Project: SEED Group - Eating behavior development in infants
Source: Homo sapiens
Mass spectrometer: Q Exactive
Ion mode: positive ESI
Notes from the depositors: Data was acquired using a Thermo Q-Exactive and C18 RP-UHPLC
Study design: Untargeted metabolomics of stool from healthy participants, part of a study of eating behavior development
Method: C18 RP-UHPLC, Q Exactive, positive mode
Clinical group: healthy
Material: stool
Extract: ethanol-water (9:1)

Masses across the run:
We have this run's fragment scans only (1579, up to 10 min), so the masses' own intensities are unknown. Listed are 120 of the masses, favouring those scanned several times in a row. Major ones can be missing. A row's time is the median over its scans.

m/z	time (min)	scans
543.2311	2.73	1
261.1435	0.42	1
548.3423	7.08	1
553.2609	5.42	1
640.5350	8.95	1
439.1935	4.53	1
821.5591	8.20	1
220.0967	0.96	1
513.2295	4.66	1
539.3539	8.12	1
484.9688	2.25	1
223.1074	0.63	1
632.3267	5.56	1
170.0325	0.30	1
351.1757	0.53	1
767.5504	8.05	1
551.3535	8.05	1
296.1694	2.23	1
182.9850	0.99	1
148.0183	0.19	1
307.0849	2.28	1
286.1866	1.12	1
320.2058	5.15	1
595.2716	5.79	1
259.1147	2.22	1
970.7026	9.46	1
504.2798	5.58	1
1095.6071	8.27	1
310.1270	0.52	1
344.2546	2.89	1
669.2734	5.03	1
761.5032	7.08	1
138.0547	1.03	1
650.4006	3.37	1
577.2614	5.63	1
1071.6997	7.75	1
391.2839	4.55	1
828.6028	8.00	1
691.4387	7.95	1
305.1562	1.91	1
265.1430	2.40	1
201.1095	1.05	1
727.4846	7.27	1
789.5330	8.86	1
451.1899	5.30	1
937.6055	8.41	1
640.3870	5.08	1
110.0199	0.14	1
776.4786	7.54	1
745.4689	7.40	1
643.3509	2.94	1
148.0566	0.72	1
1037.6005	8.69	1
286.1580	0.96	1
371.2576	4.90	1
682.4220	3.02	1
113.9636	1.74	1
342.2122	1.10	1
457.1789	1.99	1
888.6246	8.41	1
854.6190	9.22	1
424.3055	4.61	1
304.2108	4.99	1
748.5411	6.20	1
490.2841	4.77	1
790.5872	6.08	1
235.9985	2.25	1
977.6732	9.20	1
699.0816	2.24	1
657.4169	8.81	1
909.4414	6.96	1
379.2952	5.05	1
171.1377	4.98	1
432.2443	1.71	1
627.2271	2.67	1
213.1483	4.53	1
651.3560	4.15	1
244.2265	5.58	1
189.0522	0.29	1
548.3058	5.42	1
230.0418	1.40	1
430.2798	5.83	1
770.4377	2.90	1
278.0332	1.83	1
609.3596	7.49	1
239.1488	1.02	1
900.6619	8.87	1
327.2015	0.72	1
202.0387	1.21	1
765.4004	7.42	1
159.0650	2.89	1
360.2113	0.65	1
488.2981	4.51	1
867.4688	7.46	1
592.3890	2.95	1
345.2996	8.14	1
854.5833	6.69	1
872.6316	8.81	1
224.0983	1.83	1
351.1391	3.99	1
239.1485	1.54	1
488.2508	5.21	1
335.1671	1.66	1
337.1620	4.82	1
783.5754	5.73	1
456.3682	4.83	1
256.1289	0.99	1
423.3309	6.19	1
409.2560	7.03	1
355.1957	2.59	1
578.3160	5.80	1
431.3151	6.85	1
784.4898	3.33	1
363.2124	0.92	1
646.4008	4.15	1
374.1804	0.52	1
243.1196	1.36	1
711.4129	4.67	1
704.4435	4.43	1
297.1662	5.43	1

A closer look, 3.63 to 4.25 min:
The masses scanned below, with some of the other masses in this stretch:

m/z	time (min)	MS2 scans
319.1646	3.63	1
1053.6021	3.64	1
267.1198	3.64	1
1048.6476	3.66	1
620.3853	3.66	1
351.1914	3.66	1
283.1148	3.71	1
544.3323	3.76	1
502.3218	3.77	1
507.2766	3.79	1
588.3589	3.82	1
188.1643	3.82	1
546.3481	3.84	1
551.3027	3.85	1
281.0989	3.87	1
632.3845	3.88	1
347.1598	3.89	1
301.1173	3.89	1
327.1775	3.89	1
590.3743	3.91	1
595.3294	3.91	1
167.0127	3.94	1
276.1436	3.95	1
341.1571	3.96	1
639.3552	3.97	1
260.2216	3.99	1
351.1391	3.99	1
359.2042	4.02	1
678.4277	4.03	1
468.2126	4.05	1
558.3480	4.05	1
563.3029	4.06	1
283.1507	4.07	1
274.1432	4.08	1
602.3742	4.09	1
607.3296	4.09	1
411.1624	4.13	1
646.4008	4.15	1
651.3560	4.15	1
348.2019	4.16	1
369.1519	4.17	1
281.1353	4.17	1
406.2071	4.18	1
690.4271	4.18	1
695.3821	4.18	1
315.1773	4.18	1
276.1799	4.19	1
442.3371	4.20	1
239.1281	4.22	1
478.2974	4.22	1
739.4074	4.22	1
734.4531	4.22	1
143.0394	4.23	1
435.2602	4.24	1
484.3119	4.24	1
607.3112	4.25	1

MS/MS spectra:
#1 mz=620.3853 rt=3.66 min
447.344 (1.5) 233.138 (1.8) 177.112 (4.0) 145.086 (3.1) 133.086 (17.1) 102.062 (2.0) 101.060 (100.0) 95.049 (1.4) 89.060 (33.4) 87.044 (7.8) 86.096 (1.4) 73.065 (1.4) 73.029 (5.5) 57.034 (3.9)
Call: Tentatively CCOC(=O)CCOCCOCCOCCOCCOCCOCCOCCOCCOCCOCCOCCO (C27H54O14, [M+NH4]+). Confidence 0.51.
Possible structures for C27H54O14 [M+NH4]+ (probability): CCOC(=O)CCOCCOCCOCCOCCOCCOCCOCCOCCOCCOCCOCCO, p=0.51; CCC(=O)OCCOCCOCCOCCOCCOCCOCCOCCOCCOCCOCCOCCO (in silico), p=0.03; not listed, p=0.46
Fragment ions: 101.060 = C5H9O2+; 89.060 = C4H9O2+; 87.044 = C4H7O2+; 73.029 = C3H5O2+

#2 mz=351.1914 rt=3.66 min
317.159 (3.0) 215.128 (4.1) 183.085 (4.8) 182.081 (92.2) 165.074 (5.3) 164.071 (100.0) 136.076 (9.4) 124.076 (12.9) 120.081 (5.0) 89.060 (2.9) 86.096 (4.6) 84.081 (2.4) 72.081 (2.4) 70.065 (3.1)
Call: Tentative composition C18H27N2O5+. Another ion of the same compound would help confirm this. Confidence 0.55.
Fragment ions: 215.128 = C11H19O4+; 182.081 = C9H12NO3+; 164.071 = C9H10NO2+; 136.076 = C8H10NO+; 124.076 = C7H10NO+; 120.081 = C8H10N+; 86.096 = C5H12N+

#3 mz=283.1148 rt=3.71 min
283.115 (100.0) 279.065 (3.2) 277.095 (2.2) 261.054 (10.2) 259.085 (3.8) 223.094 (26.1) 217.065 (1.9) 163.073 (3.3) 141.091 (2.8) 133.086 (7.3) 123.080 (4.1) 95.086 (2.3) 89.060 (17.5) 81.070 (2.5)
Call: Ion C12H20NaO6+, likely [M+Na]+ of C12H20O6; structure open. Confidence 0.84.
Fragment ions: 283.115 = C12H20NaO6+ precursor; 223.094 = C10H16NaO4+ loss of C2H4O2; 163.073 = C8H12NaO2+; 141.091 = C8H13O2+; 123.080 = C8H11O+; 95.086 = C7H11+; 89.060 = C4H9O2+; 81.070 = C6H9+

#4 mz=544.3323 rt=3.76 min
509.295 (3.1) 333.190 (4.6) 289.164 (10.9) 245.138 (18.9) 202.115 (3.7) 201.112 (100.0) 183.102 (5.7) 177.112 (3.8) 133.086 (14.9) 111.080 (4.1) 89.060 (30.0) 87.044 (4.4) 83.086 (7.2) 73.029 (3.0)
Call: Tentatively O=C(CCCCCCC(=O)OCCOCCOCCOCCO)OCCOCCOCCOCCO (C24H46O12, [M+NH4]+). Confidence 0.62.
Possible structures for C24H46O12 [M+NH4]+ (probability): O=C(CCCCCCC(=O)OCCOCCOCCOCCO)OCCOCCOCCOCCO, p=0.62; not listed, p=0.38
Fragment ions: 289.164 = C14H25O6+; 245.138 = C12H21O5+; 201.112 = C10H17O4+; 183.102 = C10H15O3+; 111.080 = C7H11O+; 89.060 = C4H9O2+; 87.044 = C4H7O2+; 83.086 = C6H11+

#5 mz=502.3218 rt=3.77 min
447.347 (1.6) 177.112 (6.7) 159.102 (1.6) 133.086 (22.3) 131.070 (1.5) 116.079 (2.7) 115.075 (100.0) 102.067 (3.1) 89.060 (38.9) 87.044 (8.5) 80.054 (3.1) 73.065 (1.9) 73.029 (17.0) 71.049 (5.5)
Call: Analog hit: undecaethylene glycol | OCCOCCOCCOCCOCCOCCOCCOCCOCCOCCOCCO | [M+NH4]+ | delta -18.0106 | -H2O. That gives C22H48NO11+. The scaffold is a hypothesis.
Fragment ions: 177.112 = C8H17O4+; 159.102 = C8H15O3+; 131.070 = C6H11O3+; 115.075 = C6H11O2+; 89.060 = C4H9O2+; 87.044 = C4H7O2+; 73.065 = C4H9O+; 71.049 = C4H7O+

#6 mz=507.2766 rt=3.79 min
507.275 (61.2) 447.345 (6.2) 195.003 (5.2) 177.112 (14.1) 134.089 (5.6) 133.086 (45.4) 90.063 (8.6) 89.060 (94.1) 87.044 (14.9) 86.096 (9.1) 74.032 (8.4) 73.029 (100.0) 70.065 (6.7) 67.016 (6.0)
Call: Ion C22H44NaO11+, likely [M+Na]+ of C22H44O11; structure open. Another ion of the same compound would help confirm this. Confidence 0.87.
Fragment ions: 507.275 = C22H44NaO11+ precursor; 177.112 = C8H17O4+; 89.060 = C4H9O2+; 87.044 = C4H7O2+; 73.029 = C3H5O2+; 67.016 = C2H4NaO+

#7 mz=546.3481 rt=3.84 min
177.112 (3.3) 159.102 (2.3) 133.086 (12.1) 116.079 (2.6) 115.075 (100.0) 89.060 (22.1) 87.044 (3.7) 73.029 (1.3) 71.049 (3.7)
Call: Ion C24H52NO12+, likely [M+NH4]+ of C24H48O12; structure open. Confidence 0.99.
Possible structures for C24H48O12 [M+NH4]+ (probability): CC(C)C(=O)OCCOCCOCCOCCOCCOCCOCCOCCOCCOCCO, p=0.34; CCCC(=O)OCCOCCOCCOCCOCCOCCOCCOCCOCCOCCO (in silico), p=0.09; C=COCCOCCOCCOCCOCCOCCOCCOCCOCCOCCOCCO, p=0.05; not listed, p=0.52
Fragment ions: 115.075 = C6H11O2+; 89.060 = C4H9O2+

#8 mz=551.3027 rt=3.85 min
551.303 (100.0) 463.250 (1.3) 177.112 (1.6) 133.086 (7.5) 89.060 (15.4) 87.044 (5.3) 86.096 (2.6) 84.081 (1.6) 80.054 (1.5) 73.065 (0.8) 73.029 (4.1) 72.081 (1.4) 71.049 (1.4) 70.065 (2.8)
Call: Appears at about the same time as scan 7, and together they fit one molecule, C24H48O12, as [M+NH4]+ there and [M+Na]+ here. Without that clue: Low-mass fragments fit 89.060 C4H9O2+, 87.044 C4H7O2+, 86.096 C5H12N+, 84.081 C5H10N+, 73.065 C4H9O+, 73.029 C3H5O2+, 72.081 C4H10N+, 71.049 C4H7O+, 70.065 C4H8N+.

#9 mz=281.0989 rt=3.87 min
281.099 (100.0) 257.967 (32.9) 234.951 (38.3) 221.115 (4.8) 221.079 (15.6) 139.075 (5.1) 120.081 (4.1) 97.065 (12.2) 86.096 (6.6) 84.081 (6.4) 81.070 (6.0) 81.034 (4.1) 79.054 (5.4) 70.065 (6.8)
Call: Neutral losses: C2H4O2 to 221.079. Low-mass fragments fit 120.081 C8H10N+, 97.065 C6H9O+, 86.096 C5H12N+, 81.070 C6H9+, 81.034 C5H5O+, 79.054 C6H7+, 70.065 C4H8N+.

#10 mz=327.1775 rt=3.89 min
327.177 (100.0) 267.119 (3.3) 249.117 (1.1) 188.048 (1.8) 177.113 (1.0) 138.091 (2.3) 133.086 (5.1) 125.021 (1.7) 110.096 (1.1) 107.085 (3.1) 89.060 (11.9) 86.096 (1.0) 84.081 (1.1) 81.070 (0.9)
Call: Ion C15H28NaO6+, likely [M+Na]+ of C15H28O6; structure open. A better scan would help confirm this. Confidence 0.75.
Fragment ions: 327.177 = C15H28NaO6+ precursor; 267.119 = C12H20NaO5+ loss of C3H8O; 177.113 = C8H17O4+; 125.021 = C4H6NaO3+; 107.085 = C8H11+; 89.060 = C4H9O2+; 81.070 = C6H9+

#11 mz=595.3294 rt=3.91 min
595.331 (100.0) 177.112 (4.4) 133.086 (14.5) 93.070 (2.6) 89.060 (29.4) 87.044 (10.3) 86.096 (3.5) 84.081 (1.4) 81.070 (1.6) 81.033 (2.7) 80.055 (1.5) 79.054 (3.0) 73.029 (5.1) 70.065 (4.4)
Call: Low-mass fragments fit 93.070 C7H9+, 89.060 C4H9O2+, 87.044 C4H7O2+, 86.096 C5H12N+, 81.070 C6H9+, 81.033 C5H5O+, 79.054 C6H7+, 73.029 C3H5O2+, 70.065 C4H8N+.

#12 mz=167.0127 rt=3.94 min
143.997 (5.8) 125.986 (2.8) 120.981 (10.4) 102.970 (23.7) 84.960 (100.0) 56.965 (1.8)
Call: Reads as inorganic or metal-containing ion. Confidence 0.80.

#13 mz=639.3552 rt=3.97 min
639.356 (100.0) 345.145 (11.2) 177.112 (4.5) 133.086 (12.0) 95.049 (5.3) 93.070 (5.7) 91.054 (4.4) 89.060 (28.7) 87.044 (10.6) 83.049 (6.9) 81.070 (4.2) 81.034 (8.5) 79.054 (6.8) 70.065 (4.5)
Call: Low-mass fragments fit 95.049 C6H7O+, 93.070 C7H9+, 91.054 C7H7+, 89.060 C4H9O2+, 87.044 C4H7O2+, 83.049 C5H7O+, 81.070 C6H9+, 81.034 C5H5O+, 79.054 C6H7+, 70.065 C4H8N+.

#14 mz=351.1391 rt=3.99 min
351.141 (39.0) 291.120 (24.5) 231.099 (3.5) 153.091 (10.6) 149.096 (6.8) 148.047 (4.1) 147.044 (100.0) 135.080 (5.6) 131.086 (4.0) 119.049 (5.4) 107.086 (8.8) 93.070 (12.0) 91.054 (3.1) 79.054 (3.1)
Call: Ion C16H24NaO7+, likely [M+Na]+ of C16H24O7; structure open. A better scan would help confirm this. Confidence 0.71.
Fragment ions: 351.141 = C16H24NaO7+ precursor; 291.120 = C14H20NaO5+ loss of C2H4O2; 153.091 = C9H13O2+; 149.096 = C10H13O+; 147.044 = C9H7O2+; 135.080 = C9H11O+; 119.049 = C8H7O+; 107.086 = C8H11+; 93.070 = C7H9+

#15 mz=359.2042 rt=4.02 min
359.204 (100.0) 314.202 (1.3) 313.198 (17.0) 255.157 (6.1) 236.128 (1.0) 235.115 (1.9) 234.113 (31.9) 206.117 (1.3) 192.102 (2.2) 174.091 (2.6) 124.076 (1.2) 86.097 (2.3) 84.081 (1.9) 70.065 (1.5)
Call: The ion is C16H32NaO7+. Another ion of the same compound would help confirm this.

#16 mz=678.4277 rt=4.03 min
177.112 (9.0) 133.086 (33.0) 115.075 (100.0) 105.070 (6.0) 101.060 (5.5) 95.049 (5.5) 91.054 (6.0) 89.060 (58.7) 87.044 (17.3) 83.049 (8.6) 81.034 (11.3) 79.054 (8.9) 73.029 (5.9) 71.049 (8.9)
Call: Ion C30H64NO15+, likely [M+NH4]+ of C30H60O15; structure open. A better scan would help confirm this. Confidence 0.85.
Possible structures for C30H60O15 [M+NH4]+ (probability): CCCC(=O)OCCOCCOCCOCCOCCOCCOCCOCCOCCOCCOCCOCCOCCO (in silico), p=0.11; C=COCCOCCOCCOCCOCCOCCOCCOCCOCCOCCOCCOCCOCCOCCO, p=0.09; CC(C)C(=O)OCCOCCOCCOCCOCCOCCOCCOCCOCCOCCOCCOCCOCCO (in silico), p=0.03; not listed, p=0.77
Fragment ions: 177.112 = C8H17O4+; 115.075 = C6H11O2+; 105.070 = C8H9+; 101.060 = C5H9O2+; 95.049 = C6H7O+; 91.054 = C7H7+; 89.060 = C4H9O2+; 87.044 = C4H7O2+; 83.049 = C5H7O+; 81.034 = C5H5O+; 79.054 = C6H7+; 73.029 = C3H5O2+; 71.049 = C4H7O+

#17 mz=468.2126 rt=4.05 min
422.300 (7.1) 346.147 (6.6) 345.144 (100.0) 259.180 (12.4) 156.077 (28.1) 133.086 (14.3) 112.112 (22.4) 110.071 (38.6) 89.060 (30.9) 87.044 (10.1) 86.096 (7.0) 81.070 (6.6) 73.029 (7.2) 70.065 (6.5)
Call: Formula candidates: C25H30N3O6+, score 0.59. If right, neutral C25H29N3O6, [M+H]+. Under C25H30N3O6+: assigned product ions: 345.144 C18H21N2O5+, 259.180 C16H23N2O+, 156.077 C6H10N3O2+, 112.112 C7H14N+, 110.071 C5H8N3+, 87.044 C4H7O2+, 86.096 C5H12N+, 81.070 C6H9+, 73.029 C3H5O2+, 70.065 C4H8N+.

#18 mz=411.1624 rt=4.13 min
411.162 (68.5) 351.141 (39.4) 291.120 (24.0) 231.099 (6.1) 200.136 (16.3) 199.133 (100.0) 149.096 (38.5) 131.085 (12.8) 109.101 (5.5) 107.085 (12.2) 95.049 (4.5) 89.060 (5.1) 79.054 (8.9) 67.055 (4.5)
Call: Ion C18H28NaO9+, likely [M+Na]+ of C18H28O9; structure open. Confidence 0.96.
Possible structures for C18H28O9 [M+Na]+ (probability): CC(=O)OCC(OC(C)=O)C1(C)CCC(C(C)(COC(C)=O)OC(C)=O)O1, p=0.09; CC(=O)OCC(C)C(OC(C)=O)C1OC(OC(C)=O)CC(OC(C)=O)C1C, p=0.03; not listed, p=0.88
Fragment ions: 411.162 = C18H28NaO9+ precursor; 351.141 = C16H24NaO7+ loss of C2H4O2; 291.120 = C14H20NaO5+; 231.099 = C12H16NaO3+; 199.133 = C11H19O3+; 149.096 = C10H13O+; 131.085 = C10H11+; 109.101 = C8H13+; 107.085 = C8H11+; 95.049 = C6H7O+; 89.060 = C4H9O2+; 79.054 = C6H7+; 67.055 = C5H7+

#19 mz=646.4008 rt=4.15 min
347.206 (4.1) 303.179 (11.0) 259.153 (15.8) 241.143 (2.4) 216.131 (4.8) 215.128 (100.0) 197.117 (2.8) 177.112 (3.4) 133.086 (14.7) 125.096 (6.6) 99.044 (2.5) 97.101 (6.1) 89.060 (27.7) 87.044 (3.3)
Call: Ion C29H60NO14+, likely [M+NH4]+ of C29H56O14; structure open. Confidence 0.99.
Possible structures for C29H56O14 [M+NH4]+ (probability): O=C(O)CCCCCCCC(=O)OCCOCCOCCOCCOCCOCCOCCOCCOCCOCCO (in silico), p=0.16; not listed, p=0.84
Fragment ions: 347.206 = C17H31O7+; 303.179 = C15H27O6+; 259.153 = C13H23O5+; 215.128 = C11H19O4+; 125.096 = C8H13O+; 97.101 = C7H13+; 89.060 = C4H9O2+

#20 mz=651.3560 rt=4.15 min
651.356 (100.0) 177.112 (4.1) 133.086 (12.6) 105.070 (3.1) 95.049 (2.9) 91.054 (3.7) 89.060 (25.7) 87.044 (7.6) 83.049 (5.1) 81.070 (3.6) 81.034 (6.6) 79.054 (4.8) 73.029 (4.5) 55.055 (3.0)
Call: Elutes with scan 19, and the two masses fit one molecule, C29H56O14, as [M+NH4]+ there and [M+Na]+ here. So this ion is probably C29H56NaO14+.
Fragment ions: 651.356 = C29H56NaO14+ precursor; 177.112 = C8H17O4+; 105.070 = C8H9+; 95.049 = C6H7O+; 91.054 = C7H7+; 89.060 = C4H9O2+; 87.044 = C4H7O2+; 83.049 = C5H7O+; 81.070 = C6H9+; 81.034 = C5H5O+; 79.054 = C6H7+; 73.029 = C3H5O2+; 55.055 = C4H7+

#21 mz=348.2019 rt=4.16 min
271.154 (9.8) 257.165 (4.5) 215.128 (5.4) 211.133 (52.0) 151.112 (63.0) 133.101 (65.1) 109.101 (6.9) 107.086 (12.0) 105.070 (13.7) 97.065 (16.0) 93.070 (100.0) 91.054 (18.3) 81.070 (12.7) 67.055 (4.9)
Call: Ion C16H30NO7+, likely [M+NH4]+ of C16H26O7; structure open. Confidence 1.00.
Fragment ions: 271.154 = C14H23O5+ loss of C2H7NO2; 215.128 = C11H19O4+; 211.133 = C12H19O3+; 151.112 = C10H15O+; 109.101 = C8H13+; 107.086 = C8H11+; 105.070 = C8H9+; 97.065 = C6H9O+; 93.070 = C7H9+; 91.054 = C7H7+; 81.070 = C6H9+; 67.055 = C5H7+

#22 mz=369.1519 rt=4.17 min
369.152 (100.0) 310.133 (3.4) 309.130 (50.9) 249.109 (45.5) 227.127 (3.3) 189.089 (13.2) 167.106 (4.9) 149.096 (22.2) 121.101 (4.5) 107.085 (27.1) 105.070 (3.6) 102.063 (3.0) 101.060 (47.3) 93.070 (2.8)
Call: Ion C16H26NaO8+, likely [M+Na]+ of C16H26O8; structure open. Confidence 0.97.
Fragment ions: 369.152 = C16H26NaO8+ precursor; 309.130 = C14H22NaO6+ loss of C2H4O2; 249.109 = C12H18NaO4+; 227.127 = C12H19O4+; 189.089 = C10H14NaO2+; 167.106 = C10H15O2+; 149.096 = C10H13O+; 121.101 = C9H13+; 107.085 = C8H11+; 105.070 = C8H9+; 101.060 = C5H9O2+; 93.070 = C7H9+

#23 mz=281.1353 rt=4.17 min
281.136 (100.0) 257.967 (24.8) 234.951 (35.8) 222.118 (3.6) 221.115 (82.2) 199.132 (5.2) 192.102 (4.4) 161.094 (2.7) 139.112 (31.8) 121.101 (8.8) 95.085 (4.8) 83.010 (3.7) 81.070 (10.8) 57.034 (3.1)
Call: Ion C13H22NaO5+, likely [M+Na]+ of C13H22O5; structure open. Another ion of the same compound would help confirm this. Confidence 0.91.
Fragment ions: 281.136 = C13H22NaO5+ precursor; 221.115 = C11H18NaO3+ loss of C2H4O2; 199.132 = C11H19O3+ loss of C2H3NaO2; 139.112 = C9H15O+; 121.101 = C9H13+; 95.085 = C7H11+; 83.010 = C2H4NaO2+; 81.070 = C6H9+

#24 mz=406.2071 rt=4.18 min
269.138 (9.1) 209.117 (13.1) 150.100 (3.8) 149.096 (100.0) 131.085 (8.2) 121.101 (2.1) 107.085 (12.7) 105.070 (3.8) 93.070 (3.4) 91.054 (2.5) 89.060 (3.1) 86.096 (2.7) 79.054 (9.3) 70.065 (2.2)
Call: Elutes with scan 18, and together they fit one molecule, C18H28O9, as [M+Na]+ there and [M+NH4]+ here. That would make the ion C18H32NO9+.
Possible structures for C18H28O9 [M+NH4]+ (probability): CC(=O)OCC(OC(C)=O)C1(C)CCC(C(C)(COC(C)=O)OC(C)=O)O1, p=0.11; not listed, p=0.89
Fragment ions: 269.138 = C14H21O5+; 209.117 = C12H17O3+; 149.096 = C10H13O+; 131.085 = C10H11+; 107.085 = C8H11+; 79.054 = C6H7+

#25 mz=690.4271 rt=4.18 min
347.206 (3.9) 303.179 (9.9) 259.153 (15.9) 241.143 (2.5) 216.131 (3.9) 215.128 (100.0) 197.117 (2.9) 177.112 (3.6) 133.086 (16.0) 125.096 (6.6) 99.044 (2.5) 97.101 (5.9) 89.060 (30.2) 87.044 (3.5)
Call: Ion C31H64NO15+, likely [M+NH4]+ of C31H60O15; structure open. Confidence 0.98.
Possible structures for C31H60O15 [M+NH4]+ (probability): O=C(O)CCCCCCCC(=O)OCCOCCOCCOCCOCCOCCOCCOCCOCCOCCOCCO (in silico), p=0.20; not listed, p=0.80
Fragment ions: 303.179 = C15H27O6+; 259.153 = C13H23O5+; 215.128 = C11H19O4+; 125.096 = C8H13O+; 97.101 = C7H13+; 89.060 = C4H9O2+

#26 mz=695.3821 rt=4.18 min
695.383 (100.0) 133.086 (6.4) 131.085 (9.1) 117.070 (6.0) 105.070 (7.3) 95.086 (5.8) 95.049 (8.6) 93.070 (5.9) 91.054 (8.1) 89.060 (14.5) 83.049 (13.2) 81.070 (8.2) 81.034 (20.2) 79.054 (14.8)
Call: Elutes with scan 25, and the two masses fit one molecule, C31H60O15, as [M+NH4]+ there and [M+Na]+ here. The ion is then C31H60NaO15+.
Fragment ions: 695.383 = C31H60NaO15+ precursor; 131.085 = C10H11+; 117.070 = C9H9+; 105.070 = C8H9+; 95.086 = C7H11+; 95.049 = C6H7O+; 93.070 = C7H9+; 91.054 = C7H7+; 89.060 = C4H9O2+; 83.049 = C5H7O+; 81.070 = C6H9+; 81.034 = C5H5O+; 79.054 = C6H7+

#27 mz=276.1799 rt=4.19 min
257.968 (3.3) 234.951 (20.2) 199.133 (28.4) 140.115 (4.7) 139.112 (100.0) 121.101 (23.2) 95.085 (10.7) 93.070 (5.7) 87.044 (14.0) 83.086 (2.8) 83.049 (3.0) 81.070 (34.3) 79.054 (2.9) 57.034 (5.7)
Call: Appears at about the same time as scan 23, and together they fit one molecule, C13H22O5, as [M+Na]+ there and [M+NH4]+ here. That would make the ion C13H26NO5+.
Possible structures for C13H22O5 [M+NH4]+ (probability): (6-acetyloxy-3,4,5-trimethyloxan-2-yl)methyl acetate, CC(=O)OCC1OC(OC(C)=O)C(C)C(C)C1C, p=0.07; (5-acetyloxy-3,4,6-trimethyloxan-2-yl)methyl acetate, CC(=O)OCC1OC(C)C(OC(C)=O)C(C)C1C, p=0.03; not listed, p=0.90
Fragment ions: 199.133 = C11H19O3+ loss of C2H7NO2; 139.112 = C9H15O+; 121.101 = C9H13+; 95.085 = C7H11+; 93.070 = C7H9+; 87.044 = C4H7O2+; 81.070 = C6H9+; 57.034 = C3H5O+

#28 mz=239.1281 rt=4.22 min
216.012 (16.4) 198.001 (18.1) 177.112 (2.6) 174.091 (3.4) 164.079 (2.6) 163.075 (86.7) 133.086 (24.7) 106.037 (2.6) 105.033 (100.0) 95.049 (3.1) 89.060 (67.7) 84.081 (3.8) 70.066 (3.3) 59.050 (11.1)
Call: Ion C13H19O4+, likely [M+H]+ of C13H18O4; structure open. Confidence 0.97. Class: Benzene and substituted derivatives.
Fragment ions: 163.075 = C10H11O2+ loss of C3H8O2; 105.033 = C7H5O+; 89.060 = C4H9O2+; 59.050 = C3H7O+

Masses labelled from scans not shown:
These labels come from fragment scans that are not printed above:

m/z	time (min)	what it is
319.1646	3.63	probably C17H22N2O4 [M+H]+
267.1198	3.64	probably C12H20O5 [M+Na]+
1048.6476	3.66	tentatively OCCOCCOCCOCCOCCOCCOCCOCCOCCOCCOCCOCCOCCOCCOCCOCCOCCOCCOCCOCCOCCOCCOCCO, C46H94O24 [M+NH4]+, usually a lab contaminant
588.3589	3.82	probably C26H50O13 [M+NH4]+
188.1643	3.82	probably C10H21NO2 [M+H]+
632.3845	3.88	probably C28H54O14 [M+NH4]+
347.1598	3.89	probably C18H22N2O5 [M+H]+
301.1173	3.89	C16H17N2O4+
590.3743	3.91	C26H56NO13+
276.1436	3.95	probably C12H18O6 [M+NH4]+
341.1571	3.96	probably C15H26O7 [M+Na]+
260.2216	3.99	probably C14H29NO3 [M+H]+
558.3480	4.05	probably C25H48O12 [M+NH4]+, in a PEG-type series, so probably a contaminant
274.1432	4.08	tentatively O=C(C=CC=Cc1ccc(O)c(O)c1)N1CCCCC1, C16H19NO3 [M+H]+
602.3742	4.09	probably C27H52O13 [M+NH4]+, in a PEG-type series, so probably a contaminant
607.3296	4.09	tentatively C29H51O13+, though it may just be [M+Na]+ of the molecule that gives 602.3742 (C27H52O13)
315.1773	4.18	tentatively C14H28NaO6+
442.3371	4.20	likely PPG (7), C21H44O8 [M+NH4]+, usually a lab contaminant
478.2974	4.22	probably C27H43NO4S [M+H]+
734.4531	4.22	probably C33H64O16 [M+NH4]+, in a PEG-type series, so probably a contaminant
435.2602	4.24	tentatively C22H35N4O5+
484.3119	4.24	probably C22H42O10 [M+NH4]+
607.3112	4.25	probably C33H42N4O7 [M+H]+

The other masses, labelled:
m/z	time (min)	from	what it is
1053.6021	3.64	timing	probably [M+Na]+ of the molecule that gives 1048.6476 (C46H94O24), usually a lab contaminant
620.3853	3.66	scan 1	tentatively CCOC(=O)CCOCCOCCOCCOCCOCCOCCOCCOCCOCCOCCOCCO, C27H54O14 [M+NH4]+, usually a lab contaminant
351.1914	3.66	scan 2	tentatively C18H27N2O5+
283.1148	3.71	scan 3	probably C12H20O6 [M+Na]+
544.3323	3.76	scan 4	tentatively O=C(CCCCCCC(=O)OCCOCCOCCOCCO)OCCOCCOCCOCCO, C24H46O12 [M+NH4]+, usually a lab contaminant
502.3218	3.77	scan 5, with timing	probably [M+NH4]+ of the molecule that gives 507.2766 (C22H44O11)
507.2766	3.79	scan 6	probably C22H44O11 [M+Na]+
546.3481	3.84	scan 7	probably C24H48O12 [M+NH4]+
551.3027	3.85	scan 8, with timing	probably [M+Na]+ of the molecule that gives 546.3481 (C24H48O12)
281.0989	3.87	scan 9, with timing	probably [M+Na]+ of the molecule that gives 276.1436 (C12H18O6)
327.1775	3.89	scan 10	probably C15H28O6 [M+Na]+
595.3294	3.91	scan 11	unassigned
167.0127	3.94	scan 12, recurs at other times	probably an inorganic or metal-containing ion (perhaps background, or a peak's tail)
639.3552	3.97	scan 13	unassigned
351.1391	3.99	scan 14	probably C16H24O7 [M+Na]+
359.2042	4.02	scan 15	probably C16H32NaO7+
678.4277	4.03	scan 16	probably C30H60O15 [M+NH4]+
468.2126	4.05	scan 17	unassigned
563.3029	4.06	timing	probably [M+Na]+ of the molecule that gives 558.3480 (C25H48O12), in a PEG-type series, so probably a contaminant
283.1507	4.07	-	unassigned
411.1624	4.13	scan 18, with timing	probably [M+Na]+ of the molecule that gives 406.2071 (C18H28O9)
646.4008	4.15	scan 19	probably C29H56O14 [M+NH4]+, in a PEG-type series, so probably a contaminant
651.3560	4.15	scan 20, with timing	probably [M+Na]+ of the molecule that gives 646.4008 (C29H56O14), in a PEG-type series, so probably a contaminant
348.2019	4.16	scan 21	probably C16H26O7 [M+NH4]+
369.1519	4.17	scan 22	probably C16H26O8 [M+Na]+
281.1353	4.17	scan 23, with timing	probably [M+Na]+ of the molecule that gives 276.1799 (C13H22O5)
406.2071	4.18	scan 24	probably C18H28O9 [M+NH4]+
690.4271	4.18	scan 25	probably C31H60O15 [M+NH4]+, in a PEG-type series, so probably a contaminant
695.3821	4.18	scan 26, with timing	probably [M+Na]+ of the molecule that gives 690.4271 (C31H60O15), in a PEG-type series, so probably a contaminant
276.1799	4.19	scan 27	probably C13H22O5 [M+NH4]+
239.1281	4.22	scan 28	probably C13H18O4 [M+H]+
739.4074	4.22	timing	probably [M+Na]+ of the molecule that gives 734.4531 (C33H64O16), in a PEG-type series, so probably a contaminant
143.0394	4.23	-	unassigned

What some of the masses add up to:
- At 3.66 min, 2 masses probably come from one molecule, tentatively OCCOCCOCCOCCOCCOCCOCCOCCOCCOCCOCCOCCOCCOCCOCCOCCOCCOCCOCCOCCOCCOCCOCCO (C46H94O24), usually a lab contaminant: 1048.6476 [M+NH4]+ and 1053.6021 [M+Na]+.
- At 3.79 min, 2 masses probably come from one molecule, C22H44O11: 507.2766 [M+Na]+ and 502.3218 [M+NH4]+.
- At 3.84 min, 2 masses probably come from one molecule, C24H48O12: 546.3481 [M+NH4]+ and 551.3027 [M+Na]+.
- At 3.95 min, 2 masses probably come from one molecule, C12H18O6: 276.1436 [M+NH4]+ and 281.0989 [M+Na]+.
- At 4.05 min, 2 masses probably come from one molecule, C25H48O12, in a PEG-type series, so probably a contaminant: 558.3480 [M+NH4]+ and 563.3029 [M+Na]+.
- At 4.15 min, 2 masses probably come from one molecule, C29H56O14, in a PEG-type series, so probably a contaminant: 646.4008 [M+NH4]+ and 651.3560 [M+Na]+.
- At 4.18 min, 2 masses probably come from one molecule, C18H28O9: 406.2071 [M+NH4]+ and 411.1624 [M+Na]+.
- At 4.18 min, 2 masses probably come from one molecule, C31H60O15, in a PEG-type series, so probably a contaminant: 690.4271 [M+NH4]+ and 695.3821 [M+Na]+.
- At 4.19 min, 2 masses probably come from one molecule, C13H22O5: 276.1799 [M+NH4]+ and 281.1353 [M+Na]+.
- At 4.22 min, 2 masses probably come from one molecule, C33H64O16, in a PEG-type series, so probably a contaminant: 734.4531 [M+NH4]+ and 739.4074 [M+Na]+.